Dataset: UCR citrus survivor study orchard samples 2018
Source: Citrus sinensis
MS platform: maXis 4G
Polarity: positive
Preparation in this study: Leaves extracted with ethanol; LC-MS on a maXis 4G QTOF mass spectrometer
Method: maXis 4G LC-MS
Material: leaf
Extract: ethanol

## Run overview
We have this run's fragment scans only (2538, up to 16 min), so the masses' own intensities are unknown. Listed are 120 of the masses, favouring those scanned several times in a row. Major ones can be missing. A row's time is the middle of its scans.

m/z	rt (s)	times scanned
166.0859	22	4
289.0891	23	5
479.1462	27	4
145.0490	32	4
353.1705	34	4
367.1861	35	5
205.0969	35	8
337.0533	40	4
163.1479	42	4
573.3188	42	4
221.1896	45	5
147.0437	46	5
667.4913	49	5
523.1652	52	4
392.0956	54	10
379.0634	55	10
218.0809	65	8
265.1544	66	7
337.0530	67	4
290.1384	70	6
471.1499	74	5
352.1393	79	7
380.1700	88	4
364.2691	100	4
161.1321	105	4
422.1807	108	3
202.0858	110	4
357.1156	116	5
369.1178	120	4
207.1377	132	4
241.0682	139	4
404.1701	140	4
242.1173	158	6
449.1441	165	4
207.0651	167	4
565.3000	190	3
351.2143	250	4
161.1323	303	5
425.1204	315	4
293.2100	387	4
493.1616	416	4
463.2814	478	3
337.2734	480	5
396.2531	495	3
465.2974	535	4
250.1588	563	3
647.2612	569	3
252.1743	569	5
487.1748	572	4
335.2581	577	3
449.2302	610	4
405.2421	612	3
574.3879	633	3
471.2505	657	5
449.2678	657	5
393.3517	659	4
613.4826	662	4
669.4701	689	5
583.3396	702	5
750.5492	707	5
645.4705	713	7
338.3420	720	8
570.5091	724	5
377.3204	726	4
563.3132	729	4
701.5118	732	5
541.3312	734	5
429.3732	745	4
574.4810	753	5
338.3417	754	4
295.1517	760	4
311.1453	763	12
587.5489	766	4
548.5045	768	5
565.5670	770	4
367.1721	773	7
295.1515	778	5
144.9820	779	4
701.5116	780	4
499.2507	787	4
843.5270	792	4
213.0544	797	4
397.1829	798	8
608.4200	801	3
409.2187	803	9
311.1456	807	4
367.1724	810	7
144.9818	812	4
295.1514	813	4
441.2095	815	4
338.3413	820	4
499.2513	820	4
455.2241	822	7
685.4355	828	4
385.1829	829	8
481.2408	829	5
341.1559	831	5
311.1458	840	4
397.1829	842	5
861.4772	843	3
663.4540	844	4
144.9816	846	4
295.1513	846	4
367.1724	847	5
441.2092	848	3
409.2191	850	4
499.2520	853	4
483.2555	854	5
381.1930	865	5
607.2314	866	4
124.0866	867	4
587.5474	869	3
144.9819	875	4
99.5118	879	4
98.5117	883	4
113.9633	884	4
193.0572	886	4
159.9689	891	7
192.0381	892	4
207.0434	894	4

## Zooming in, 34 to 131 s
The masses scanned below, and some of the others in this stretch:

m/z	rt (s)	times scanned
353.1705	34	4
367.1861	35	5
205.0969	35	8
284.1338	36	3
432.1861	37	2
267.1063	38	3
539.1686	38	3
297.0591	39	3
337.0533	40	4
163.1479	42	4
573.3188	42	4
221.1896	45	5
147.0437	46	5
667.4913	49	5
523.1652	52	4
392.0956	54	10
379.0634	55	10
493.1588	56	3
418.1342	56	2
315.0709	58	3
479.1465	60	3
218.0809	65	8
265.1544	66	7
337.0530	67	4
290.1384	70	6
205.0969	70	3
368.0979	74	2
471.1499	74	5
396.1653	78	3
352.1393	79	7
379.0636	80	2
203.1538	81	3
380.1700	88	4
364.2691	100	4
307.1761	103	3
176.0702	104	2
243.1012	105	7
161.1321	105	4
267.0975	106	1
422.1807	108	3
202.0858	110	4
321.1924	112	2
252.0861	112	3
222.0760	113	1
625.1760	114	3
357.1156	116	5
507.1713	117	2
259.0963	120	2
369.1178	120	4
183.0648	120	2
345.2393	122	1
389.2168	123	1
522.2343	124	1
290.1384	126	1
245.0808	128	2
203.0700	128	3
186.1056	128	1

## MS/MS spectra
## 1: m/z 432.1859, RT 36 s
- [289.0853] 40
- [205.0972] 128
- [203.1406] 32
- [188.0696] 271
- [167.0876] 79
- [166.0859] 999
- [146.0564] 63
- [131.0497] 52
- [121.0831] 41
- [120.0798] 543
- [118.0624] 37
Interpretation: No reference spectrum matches. No confident formula. Small ions: 166.0859 C9H12NO2+, 120.0798 C8H10N+.

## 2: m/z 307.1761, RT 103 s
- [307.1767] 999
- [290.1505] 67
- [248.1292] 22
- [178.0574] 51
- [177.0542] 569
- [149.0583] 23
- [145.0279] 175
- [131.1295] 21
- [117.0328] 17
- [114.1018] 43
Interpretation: Level 3: C15H22N4O3 | [M+H]+ | Feruloyl agmatine or isomer | COc1cc(C=CC(=O)NCCCCN=C(N)N)ccc1O.
Assigned peaks:
114.1018 C5H12N3+ (C10H11NO3 lost)
117.0328 C8H5O+ (C7H18N4O2 lost)
145.0279 C9H5O2+ (C6H18N4O lost)
149.0583 C9H9O2+ (C6H14N4O lost)
177.0542 C10H9O3+ (C5H14N4 lost)
307.1767 C15H23N4O3+ precursor

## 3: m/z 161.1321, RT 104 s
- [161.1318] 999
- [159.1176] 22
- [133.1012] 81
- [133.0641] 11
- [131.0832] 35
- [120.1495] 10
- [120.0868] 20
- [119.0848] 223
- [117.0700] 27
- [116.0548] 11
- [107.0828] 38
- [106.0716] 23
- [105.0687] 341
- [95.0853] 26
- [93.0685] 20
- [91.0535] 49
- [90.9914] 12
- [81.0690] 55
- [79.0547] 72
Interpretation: Composition C12H17+; not identified further.
Structure candidates for C12H18O [M+H-H2O]+, most likely first:
1-ethenyl-2-methyl-5-prop-1-en-2-ylcyclohex-2-en-1-ol, C=CC1(O)CC(C(=C)C)CC=C1C (0.07)
CC1(C)C2CC=C(C3(O)CC3)C1C2 (0.07)
3-(6,6-dimethyl-2-bicyclo[3.1.1]hept-2-enyl)prop-2-en-1-ol, CC1(C)C2CC=C(C=CCO)C1C2 (0.04)
4,7-dimethyl-2,3,4,4a,5,6-hexahydronaphthalen-2-ol, CC1=CC2=CC(O)CC(C)C2CC1 (0.03)
not listed (0.79)
Assigned peaks:
79.0547 C6H7+ (C6H10 lost)
81.0690 C6H9+ (C6H8 lost)
91.0535 C7H7+ (C5H10 lost)
95.0853 C7H11+ (C5H6 lost)
105.0687 C8H9+ (C4H8 lost)
117.0700 C9H9+ (C3H8 lost)
119.0848 C9H11+ (C3H6 lost)
133.1012 C10H13+ (C2H4 lost)
161.1318 C12H17+ precursor

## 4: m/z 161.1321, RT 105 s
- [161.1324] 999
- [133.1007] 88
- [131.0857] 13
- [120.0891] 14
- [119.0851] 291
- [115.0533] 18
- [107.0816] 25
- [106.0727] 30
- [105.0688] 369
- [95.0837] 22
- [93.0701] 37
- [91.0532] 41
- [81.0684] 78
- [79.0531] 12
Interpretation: Composition C12H17+; not identified further.
Assigned peaks:
91.0532 C7H7+ (C5H10 lost)
93.0701 C7H9+ (C5H8 lost)
105.0688 C8H9+ (C4H8 lost)
119.0851 C9H11+ (C3H6 lost)
133.1007 C10H13+ (C2H4 lost)
161.1324 C12H17+ precursor

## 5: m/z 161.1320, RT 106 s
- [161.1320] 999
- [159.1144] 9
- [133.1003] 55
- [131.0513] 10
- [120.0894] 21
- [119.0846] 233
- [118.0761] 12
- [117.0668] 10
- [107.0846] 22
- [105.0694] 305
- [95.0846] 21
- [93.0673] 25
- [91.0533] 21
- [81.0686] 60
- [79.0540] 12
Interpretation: Composition C12H17+; not identified further.
Assigned peaks:
81.0686 C6H9+ (C6H8 lost)
91.0533 C7H7+ (C5H10 lost)
95.0846 C7H11+ (C5H6 lost)
105.0694 C8H9+ (C4H8 lost)
107.0846 C8H11+ (C4H6 lost)
119.0846 C9H11+ (C3H6 lost)
133.1003 C10H13+ (C2H4 lost)
161.1320 C12H17+ precursor

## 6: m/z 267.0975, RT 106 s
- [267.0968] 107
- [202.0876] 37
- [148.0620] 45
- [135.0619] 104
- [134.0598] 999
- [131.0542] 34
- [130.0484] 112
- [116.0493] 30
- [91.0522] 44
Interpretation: Likely formula C12H14N2O5 ([M+H]+, ion C12H15N2O5+).
Structure candidates for C12H14N2O5 [M+H]+, most likely first:
CNc1ccccc1C(=O)NC(CC(=O)O)C(=O)O (in silico) (0.21)
not listed (0.79)
Assigned peaks:
130.0484 C5H8NO3+ (C7H7NO2 lost)
134.0598 C8H8NO+ (C4H7NO4 lost)
267.0968 C12H15N2O5+ precursor

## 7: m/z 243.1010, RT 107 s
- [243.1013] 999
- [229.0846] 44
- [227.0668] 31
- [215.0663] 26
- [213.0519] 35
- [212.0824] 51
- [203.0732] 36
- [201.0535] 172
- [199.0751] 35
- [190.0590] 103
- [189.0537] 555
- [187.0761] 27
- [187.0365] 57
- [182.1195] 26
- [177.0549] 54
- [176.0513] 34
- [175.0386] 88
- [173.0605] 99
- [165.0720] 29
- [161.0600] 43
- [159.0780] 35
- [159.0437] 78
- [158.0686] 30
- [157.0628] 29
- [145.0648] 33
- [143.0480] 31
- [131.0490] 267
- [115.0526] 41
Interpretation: Composition C15H15O3+; not identified further.
Assigned peaks:
131.0490 C9H7O+ (C6H8O2 lost)
143.0480 C10H7O+ (C5H8O2 lost)
145.0648 C10H9O+ (C5H6O2 lost)
159.0437 C10H7O2+ (C5H8O lost)
161.0600 C10H9O2+ (C5H6O lost)
175.0386 C10H7O3+ (C5H8 lost)
189.0537 C11H9O3+ (C4H6 lost)
199.0751 C13H11O2+ (C2H4O lost)
201.0535 C12H9O3+ (C3H6 lost)
229.0846 C14H13O3+ (CH2 lost)
243.1013 C15H15O3+ precursor

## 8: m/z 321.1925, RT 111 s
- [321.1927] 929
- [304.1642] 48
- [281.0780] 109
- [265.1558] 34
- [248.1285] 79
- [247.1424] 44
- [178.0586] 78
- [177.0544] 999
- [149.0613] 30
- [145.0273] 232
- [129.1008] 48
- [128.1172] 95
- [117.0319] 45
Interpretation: Likely formula C16H24N4O3 ([M+H]+, ion C16H25N4O3+). Likely class: Cinnamic acids and derivatives.
Structure candidates for C16H24N4O3 [M+H]+, most likely first:
CN=C(N)NCCCCNC(=O)C=Cc1ccc(O)c(OC)c1 (in silico) (0.20)
not listed (0.80)
Assigned peaks:
128.1172 C6H14N3+ (C10H11NO3 lost)
129.1008 C6H13N2O+ (C10H12N2O2 lost)
145.0273 C9H5O2+ (C7H20N4O lost)
177.0544 C10H9O3+ (C6H16N4 lost)
247.1424 C14H19N2O2+ (C2H6N2O lost)
304.1642 C16H22N3O3+ (NH3 lost)
321.1927 C16H25N4O3+ precursor

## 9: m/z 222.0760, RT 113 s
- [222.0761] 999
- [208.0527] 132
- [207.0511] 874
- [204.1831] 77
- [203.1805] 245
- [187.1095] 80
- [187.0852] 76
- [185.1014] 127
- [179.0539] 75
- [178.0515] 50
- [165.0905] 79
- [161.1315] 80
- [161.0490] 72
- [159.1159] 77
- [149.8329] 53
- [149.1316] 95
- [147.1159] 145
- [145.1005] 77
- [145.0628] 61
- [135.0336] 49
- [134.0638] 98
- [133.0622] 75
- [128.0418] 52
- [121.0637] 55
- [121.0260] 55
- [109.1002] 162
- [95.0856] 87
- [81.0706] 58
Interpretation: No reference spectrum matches. Tentative formulas, best first: C11H12NO4+ 0.10. Small ions: 95.0856 C7H11+.

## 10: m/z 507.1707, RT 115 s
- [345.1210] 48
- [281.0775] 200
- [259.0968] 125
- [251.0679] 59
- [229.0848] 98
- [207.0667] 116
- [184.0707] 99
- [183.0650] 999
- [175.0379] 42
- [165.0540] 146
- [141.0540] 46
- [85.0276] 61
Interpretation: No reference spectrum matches. No confident formula. Precursor loses C12H20O10 to 183.0650. Small ions: 85.0276 C4H5O2+.

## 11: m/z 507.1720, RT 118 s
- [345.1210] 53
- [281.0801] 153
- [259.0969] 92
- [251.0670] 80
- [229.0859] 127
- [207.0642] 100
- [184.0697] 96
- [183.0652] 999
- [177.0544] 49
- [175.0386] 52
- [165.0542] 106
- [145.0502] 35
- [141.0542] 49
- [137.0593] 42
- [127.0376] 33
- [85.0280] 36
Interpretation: Likely formula C21H30O14 ([M+H]+, ion C21H31O14+).
Assigned peaks:
137.0593 C8H9O2+
141.0542 C7H9O3+
165.0542 C9H9O3+
175.0386 C10H7O3+
177.0544 C10H9O3+
183.0652 C9H11O4+
207.0642 C11H11O4+
229.0859 C14H13O3+

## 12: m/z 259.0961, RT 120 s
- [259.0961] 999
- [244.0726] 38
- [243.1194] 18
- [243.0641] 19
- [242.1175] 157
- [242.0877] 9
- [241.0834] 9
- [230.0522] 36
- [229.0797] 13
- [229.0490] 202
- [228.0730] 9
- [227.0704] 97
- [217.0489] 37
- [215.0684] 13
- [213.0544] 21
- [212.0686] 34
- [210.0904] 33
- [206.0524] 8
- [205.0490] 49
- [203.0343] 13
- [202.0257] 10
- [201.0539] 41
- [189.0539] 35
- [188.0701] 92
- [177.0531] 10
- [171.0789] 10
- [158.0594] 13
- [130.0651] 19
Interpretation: Likely formula C15H14O4 ([M+H]+, ion C15H15O4+).

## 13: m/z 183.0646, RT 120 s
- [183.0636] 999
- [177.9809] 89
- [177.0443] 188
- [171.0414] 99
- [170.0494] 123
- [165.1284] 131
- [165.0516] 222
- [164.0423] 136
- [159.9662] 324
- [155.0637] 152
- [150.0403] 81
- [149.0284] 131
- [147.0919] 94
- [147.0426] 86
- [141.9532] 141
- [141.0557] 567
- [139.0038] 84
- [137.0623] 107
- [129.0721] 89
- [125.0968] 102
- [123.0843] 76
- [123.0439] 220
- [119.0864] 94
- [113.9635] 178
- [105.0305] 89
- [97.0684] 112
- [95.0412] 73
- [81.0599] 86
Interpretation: Tentative composition C9H11O4+.

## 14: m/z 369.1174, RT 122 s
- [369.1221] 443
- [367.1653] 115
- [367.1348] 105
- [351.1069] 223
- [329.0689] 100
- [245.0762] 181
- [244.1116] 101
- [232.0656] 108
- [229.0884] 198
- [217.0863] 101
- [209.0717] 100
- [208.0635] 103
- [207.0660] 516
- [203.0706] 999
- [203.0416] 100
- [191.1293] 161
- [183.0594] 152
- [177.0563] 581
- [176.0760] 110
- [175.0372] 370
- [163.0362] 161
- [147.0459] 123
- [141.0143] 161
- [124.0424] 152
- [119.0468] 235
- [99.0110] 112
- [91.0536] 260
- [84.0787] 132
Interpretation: Composition C17H21O9+; not identified further. A better scan would help confirm this.

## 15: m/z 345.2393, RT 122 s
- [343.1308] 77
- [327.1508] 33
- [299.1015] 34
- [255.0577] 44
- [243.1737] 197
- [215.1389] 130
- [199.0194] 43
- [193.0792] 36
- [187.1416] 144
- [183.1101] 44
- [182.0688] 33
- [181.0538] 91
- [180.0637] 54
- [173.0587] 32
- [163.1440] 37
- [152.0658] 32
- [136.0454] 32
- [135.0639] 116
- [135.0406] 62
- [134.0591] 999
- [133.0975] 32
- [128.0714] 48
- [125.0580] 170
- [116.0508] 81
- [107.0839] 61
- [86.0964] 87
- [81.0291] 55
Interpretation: Composition C20H34NaO3+; not identified further. A better scan would help confirm this. Much of the strong signal is not assigned to this ion.

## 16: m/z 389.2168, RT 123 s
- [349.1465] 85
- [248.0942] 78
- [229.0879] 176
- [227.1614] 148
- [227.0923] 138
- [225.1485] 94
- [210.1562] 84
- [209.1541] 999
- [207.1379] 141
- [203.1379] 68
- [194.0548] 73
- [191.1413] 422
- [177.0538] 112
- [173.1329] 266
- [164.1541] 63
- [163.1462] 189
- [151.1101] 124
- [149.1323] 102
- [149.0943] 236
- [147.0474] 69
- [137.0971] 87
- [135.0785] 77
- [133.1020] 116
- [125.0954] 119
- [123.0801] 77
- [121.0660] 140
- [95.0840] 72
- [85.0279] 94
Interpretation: Tentative composition C19H33O8+. A better scan would help confirm this.

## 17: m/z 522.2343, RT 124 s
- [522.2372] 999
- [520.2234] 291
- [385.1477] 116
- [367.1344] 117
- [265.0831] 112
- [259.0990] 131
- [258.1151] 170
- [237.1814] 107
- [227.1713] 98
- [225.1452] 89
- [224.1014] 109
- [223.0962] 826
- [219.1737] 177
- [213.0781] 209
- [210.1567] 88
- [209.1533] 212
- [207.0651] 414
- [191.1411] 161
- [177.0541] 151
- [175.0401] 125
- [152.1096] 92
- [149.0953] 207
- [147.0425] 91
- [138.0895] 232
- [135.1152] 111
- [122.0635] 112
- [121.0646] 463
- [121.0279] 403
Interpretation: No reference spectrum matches. No confident formula. Small ions: 149.0953 C10H13O+, 121.0646 C8H9O+.

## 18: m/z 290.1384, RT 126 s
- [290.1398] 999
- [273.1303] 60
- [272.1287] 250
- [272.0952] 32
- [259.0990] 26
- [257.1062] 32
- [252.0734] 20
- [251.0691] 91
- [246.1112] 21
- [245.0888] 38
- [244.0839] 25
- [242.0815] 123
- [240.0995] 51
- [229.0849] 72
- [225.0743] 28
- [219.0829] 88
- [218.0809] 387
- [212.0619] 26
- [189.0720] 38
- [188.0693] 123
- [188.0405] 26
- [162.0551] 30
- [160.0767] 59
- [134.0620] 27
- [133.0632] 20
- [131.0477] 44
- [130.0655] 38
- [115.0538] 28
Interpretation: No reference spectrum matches. No confident formula. Small ions: 115.0538 C9H7+.

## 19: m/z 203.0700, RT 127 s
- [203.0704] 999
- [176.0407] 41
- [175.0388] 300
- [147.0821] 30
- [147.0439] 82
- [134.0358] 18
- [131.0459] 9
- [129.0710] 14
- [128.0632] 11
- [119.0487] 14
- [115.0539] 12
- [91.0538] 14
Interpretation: Likely formula C12H10O3 ([M+H]+, ion C12H11O3+). Likely class: Coumarins and derivatives.
Structure candidates for C12H10O3 [M+H]+, most likely first:
7-hydroxy-8-prop-2-enylchromen-2-one, C=CCc1c(O)ccc2ccc(=O)oc12 (0.34)
8-methyl-8,9-dihydrofuro[2,3-h]chromen-2-one, CC1Cc2c(ccc3ccc(=O)oc23)O1 (0.07)
6-hydroxy-5-prop-2-enylchromen-4-one, C=CCc1c(O)ccc2occc(=O)c12 (0.05)
6-hydroxy-5-prop-2-enylchromen-2-one, C=CCc1c(O)ccc2oc(=O)ccc12 (0.04)
7-allyloxycoumarin, C=CCOc1ccc2ccc(=O)oc2c1 (0.04)
not listed (0.46)
Assigned peaks:
91.0538 C7H7+ (C5H4O3 lost)
115.0539 C9H7+ (C3H4O3 lost)
119.0487 C8H7O+ (C4H4O2 lost)
147.0439 C9H7O2+ (C3H4O lost)
175.0388 C10H7O3+ (C2H4 lost)
203.0704 C12H11O3+ precursor

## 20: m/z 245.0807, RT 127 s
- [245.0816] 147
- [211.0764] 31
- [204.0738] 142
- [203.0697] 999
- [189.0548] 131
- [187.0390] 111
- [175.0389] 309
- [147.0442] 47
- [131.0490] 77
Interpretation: Composition C14H13O4+; not identified further.
Assigned peaks:
131.0490 C9H7O+ (C5H6O3 lost)
147.0442 C9H7O2+ (C5H6O2 lost)
175.0389 C10H7O3+ (C4H6O lost)
187.0390 C11H7O3+ (C3H6O lost)
189.0548 C11H9O3+ (C3H4O lost)
203.0697 C12H11O3+ (C2H2O lost)
245.0816 C14H13O4+ precursor

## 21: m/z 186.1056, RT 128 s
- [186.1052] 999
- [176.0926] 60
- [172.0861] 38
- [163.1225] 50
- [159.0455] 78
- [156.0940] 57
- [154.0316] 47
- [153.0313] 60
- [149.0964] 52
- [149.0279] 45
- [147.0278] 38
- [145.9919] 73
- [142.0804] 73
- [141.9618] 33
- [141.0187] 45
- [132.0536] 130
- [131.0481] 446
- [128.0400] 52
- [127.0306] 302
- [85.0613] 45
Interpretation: Composition C8H16N3S+; not identified further. May be an in-source fragment.

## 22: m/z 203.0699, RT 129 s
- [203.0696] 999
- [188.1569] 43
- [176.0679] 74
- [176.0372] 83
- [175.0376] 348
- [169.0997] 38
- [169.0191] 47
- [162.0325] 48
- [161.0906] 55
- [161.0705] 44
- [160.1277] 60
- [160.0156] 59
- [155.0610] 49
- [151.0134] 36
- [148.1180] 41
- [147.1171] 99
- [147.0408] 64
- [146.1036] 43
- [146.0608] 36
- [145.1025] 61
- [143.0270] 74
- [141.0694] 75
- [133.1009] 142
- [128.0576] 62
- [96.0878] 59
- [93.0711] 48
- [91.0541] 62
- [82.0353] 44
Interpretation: Composition C12H11O3+; not identified further.

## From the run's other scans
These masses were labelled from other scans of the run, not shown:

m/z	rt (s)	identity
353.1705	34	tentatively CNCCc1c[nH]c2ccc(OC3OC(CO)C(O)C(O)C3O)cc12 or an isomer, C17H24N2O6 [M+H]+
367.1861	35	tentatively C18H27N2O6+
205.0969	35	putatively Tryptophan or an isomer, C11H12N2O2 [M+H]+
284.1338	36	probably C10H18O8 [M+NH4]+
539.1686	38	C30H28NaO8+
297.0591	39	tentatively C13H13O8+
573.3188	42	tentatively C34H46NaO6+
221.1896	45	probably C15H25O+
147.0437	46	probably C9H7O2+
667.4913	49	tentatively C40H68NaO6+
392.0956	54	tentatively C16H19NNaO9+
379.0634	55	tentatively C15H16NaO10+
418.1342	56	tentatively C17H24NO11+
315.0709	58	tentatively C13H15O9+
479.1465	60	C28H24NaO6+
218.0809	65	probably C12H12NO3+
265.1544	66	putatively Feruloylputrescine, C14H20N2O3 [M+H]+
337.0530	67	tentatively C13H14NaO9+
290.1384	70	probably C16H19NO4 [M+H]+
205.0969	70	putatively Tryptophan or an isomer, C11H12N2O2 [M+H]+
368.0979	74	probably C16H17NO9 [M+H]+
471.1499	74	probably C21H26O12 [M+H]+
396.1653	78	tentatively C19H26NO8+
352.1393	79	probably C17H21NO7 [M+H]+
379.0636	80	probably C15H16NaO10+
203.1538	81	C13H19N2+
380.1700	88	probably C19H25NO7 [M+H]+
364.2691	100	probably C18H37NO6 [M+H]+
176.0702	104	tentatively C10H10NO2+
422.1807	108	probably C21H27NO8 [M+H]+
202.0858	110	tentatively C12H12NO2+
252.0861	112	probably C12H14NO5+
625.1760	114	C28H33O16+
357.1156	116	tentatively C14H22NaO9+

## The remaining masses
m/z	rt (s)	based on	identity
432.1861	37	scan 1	unassigned
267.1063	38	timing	probably [M+H]+ of the molecule that gives 284.1338 (C10H18O8)
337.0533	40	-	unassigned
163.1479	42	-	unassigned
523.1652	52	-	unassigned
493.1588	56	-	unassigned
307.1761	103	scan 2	tentatively Feruloyl agmatine or an isomer, C15H22N4O3 [M+H]+
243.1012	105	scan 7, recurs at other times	C15H15O3+ (perhaps background, or a peak's tail)
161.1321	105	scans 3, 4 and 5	C12H17+
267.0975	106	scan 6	probably C12H14N2O5 [M+H]+
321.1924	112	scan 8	probably C16H24N4O3 [M+H]+
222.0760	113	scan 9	unassigned
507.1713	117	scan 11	probably C21H30O14 [M+H]+
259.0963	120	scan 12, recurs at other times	probably C15H14O4 [M+H]+ (perhaps background, or a peak's tail)
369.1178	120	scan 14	probably C17H21O9+
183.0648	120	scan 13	tentatively C9H11O4+
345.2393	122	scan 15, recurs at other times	probably C20H34NaO3+ (the spectrum may be mixed) (perhaps background, or a peak's tail)
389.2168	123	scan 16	tentatively C19H33O8+
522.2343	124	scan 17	unassigned
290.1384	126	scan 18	unassigned
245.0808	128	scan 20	C14H13O4+
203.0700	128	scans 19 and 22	probably C12H10O3 [M+H]+
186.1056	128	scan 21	probably C8H16N3S+

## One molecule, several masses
- At 36 s, 2 masses probably come from one molecule, C10H18O8: 284.1338 [M+NH4]+ and 267.1063 [M+H]+.